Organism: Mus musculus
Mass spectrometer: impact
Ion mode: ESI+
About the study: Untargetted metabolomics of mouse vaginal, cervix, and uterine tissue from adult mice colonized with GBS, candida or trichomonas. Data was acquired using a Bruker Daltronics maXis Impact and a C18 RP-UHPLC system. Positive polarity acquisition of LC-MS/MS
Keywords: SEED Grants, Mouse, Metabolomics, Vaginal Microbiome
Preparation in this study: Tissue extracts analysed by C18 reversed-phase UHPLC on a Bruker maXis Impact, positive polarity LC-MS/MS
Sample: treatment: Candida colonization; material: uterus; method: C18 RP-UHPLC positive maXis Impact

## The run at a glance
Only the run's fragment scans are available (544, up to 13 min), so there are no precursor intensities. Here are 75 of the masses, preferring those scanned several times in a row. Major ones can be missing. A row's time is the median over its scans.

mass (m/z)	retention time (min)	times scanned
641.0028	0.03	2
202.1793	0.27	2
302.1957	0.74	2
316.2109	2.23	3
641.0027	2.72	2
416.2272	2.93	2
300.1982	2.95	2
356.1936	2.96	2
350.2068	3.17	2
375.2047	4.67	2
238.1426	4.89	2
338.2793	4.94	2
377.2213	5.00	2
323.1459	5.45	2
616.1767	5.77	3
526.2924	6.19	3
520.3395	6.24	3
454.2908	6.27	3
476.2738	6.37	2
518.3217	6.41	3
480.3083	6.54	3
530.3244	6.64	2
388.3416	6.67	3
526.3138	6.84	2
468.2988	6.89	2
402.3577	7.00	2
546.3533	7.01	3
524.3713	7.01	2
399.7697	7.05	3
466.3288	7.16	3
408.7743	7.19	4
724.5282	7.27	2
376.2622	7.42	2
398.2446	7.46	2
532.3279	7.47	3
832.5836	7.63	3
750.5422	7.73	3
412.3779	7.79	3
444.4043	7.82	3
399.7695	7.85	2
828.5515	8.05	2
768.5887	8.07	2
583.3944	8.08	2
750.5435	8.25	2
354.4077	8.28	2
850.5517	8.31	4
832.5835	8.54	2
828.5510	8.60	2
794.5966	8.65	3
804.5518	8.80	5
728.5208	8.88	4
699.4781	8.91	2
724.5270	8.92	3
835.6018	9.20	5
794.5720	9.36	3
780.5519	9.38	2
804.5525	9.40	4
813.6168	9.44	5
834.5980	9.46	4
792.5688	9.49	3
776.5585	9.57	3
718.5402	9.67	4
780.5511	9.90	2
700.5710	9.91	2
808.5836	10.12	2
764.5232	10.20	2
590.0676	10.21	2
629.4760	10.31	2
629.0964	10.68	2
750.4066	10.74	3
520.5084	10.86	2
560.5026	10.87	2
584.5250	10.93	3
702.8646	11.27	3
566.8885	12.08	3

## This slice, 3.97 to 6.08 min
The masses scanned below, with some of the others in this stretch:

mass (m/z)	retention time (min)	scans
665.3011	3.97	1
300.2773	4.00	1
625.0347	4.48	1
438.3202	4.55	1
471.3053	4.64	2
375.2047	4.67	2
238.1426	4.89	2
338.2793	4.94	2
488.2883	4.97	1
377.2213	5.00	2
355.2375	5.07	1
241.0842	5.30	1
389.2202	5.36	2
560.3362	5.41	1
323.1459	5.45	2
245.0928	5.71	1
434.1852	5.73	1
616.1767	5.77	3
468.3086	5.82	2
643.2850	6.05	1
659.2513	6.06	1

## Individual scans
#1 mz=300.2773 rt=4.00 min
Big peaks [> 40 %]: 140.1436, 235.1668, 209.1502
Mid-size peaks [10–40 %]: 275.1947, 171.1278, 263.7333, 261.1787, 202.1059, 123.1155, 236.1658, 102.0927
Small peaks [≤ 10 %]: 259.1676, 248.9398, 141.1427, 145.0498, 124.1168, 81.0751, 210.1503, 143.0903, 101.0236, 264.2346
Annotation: Formula: undetermined. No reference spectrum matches.

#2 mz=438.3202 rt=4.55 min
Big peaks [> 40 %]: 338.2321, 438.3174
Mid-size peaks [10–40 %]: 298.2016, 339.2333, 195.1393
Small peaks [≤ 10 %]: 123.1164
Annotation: Ranked ion formulas (unconfirmed): C25H44NO5+ 0.51. If C25H44NO5+: assigned ions: 338.2321 C19H32NO4+, 298.2016 C16H28NO4+, 123.1164 C9H15+. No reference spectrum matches.

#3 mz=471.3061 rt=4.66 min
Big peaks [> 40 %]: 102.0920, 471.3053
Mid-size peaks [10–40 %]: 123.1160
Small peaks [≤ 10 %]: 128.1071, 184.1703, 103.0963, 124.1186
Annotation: C24H43N2O7+; most likely C24H42N2O7 as [M+H]+. No structure assigned.
Peaks:
- 102.0920 = C5H12NO+
- 123.1160 = C9H15+
- 128.1071 = C7H14NO+
- 184.1703 = C11H22NO+
- 471.3053 = C24H43N2O7+ (precursor)

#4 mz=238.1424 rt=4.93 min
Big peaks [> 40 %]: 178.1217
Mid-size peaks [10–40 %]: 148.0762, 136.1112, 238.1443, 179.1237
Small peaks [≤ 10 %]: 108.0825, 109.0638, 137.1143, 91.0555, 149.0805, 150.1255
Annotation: C13H20NO3+; most likely C13H19NO3 as [M+H]+. No structure assigned. A better scan would help confirm this.
Peaks:
- 109.0638 = C7H9O+
- 136.1112 = C9H14N+
- 148.0762 = C9H10NO+ (C4H10O2 lost)
- 178.1217 = C11H16NO+ (C2H4O2 lost)
- 238.1443 = C13H20NO3+ (precursor)

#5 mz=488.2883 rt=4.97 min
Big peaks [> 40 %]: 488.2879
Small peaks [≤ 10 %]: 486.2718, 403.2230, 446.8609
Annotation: Ion formula probably C28H39N3NaO3+. A better scan would help confirm this.

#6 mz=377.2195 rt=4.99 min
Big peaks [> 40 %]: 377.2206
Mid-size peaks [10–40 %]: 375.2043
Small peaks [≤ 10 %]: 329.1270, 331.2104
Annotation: Ion formula probably C22H30N2NaO2+. A better scan would help confirm this.

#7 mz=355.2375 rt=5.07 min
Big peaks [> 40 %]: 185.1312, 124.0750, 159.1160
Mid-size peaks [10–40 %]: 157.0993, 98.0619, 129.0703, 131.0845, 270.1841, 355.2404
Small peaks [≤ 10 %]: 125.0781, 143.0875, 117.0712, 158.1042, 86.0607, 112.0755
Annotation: Ion formula probably C22H31N2O2+. A better scan would help confirm this.

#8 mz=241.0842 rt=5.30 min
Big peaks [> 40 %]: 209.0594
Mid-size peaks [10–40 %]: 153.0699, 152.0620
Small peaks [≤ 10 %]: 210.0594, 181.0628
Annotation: [M+H]+ of C15H12O3, probably Methyl 2-benzoylbenzoate, COC(=O)c1ccccc1C(=O)c1ccccc1. Likely class: Benzene and substituted derivatives.
Peaks:
- 152.0620 = C12H8+•
- 153.0699 = C12H9+ (C3H4O3 lost)
- 209.0594 = C14H9O2+ (CH4O lost)
Chance of each structure for C15H12O3 [M+H]+:
- 0.78 Methyl 2-benzoylbenzoate, COC(=O)c1ccccc1C(=O)c1ccccc1
- 0.22 not listed

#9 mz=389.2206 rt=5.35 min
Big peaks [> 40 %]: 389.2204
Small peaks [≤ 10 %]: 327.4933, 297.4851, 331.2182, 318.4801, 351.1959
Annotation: Ion formula probably C23H30N2NaO2+. A better scan would help confirm this.

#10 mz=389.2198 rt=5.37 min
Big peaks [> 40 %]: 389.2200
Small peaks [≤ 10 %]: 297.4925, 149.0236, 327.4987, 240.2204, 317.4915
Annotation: Ion formula probably C23H30N2NaO2+. A better scan would help confirm this.

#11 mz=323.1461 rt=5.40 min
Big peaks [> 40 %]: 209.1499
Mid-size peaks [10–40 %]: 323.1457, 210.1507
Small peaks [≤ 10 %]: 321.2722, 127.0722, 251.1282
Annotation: The ion is C15H24NaO6+. A better scan would help confirm this.

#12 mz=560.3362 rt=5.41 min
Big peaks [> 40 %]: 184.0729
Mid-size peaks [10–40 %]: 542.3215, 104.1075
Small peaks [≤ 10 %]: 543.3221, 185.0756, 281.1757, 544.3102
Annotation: C28H51NO8P+; most likely C28H50NO8P as [M+H]+. No structure assigned. Likely class: Glycerophospholipids.
Peaks:
- 104.1075 = C5H14NO+
- 281.1757 = C16H25O4+
- 542.3215 = C28H49NO7P+ (H2O lost)

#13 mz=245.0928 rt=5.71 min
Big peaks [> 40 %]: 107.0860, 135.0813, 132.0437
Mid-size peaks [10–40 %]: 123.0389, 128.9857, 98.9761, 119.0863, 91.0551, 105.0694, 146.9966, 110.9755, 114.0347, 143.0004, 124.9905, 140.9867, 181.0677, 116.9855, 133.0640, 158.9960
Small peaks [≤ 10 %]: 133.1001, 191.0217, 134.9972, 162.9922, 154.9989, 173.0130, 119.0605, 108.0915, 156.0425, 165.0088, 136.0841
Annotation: Small ions: 119.0863 C9H11+, 119.0605 C7H7N2+, 107.0860 C8H11+, 105.0694 C8H9+. Formula: undetermined. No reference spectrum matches.

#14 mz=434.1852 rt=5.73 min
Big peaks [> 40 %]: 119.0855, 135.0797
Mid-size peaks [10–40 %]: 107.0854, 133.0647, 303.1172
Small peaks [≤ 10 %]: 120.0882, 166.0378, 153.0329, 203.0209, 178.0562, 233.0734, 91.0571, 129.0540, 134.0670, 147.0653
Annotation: Small ions: 119.0855 C9H11+, 107.0854 C8H11+. Formula: undetermined. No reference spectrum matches.

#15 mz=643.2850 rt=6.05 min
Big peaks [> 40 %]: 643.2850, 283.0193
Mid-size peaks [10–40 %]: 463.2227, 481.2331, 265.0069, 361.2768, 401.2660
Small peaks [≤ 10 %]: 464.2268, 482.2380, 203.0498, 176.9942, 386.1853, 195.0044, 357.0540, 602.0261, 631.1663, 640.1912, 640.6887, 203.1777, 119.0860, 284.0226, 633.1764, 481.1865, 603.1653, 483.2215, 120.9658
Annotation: A weak lead: LPI 20:4, C29H49O12P, [M+Na]+.
Peaks:
- 119.0860 = C9H11+
- 283.0193 = C6H13NaO9P+
- 357.0540 = C9H19NaO11P+
- 386.1853 = C19H31O6P+•
- 463.2227 = C23H37NaO6P+
- 481.2331 = C23H39NaO7P+
- 643.2850 = C29H49NaO12P+ (precursor)

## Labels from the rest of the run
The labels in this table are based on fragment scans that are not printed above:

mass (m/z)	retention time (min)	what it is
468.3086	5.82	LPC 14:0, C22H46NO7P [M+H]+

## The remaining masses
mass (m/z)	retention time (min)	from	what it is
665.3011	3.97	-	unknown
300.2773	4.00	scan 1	unknown
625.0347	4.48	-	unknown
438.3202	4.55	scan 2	unknown
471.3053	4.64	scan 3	probably C24H42N2O7 [M+H]+
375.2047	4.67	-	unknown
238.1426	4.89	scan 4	probably C13H19NO3 [M+H]+
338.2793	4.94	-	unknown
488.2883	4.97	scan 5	tentatively C28H39N3NaO3+
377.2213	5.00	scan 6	tentatively C22H30N2NaO2+
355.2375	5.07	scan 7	tentatively C22H31N2O2+
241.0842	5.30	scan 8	likely Methyl 2-benzoylbenzoate, C15H12O3 [M+H]+, usually a lab contaminant
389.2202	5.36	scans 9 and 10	tentatively C23H30N2NaO2+
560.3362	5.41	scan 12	probably C28H50NO8P [M+H]+
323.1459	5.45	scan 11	probably C15H24NaO6+
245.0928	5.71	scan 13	unknown
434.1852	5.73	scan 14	unknown
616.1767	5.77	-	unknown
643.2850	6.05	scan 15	tentatively LPI 20:4, C29H49O12P [M+Na]+
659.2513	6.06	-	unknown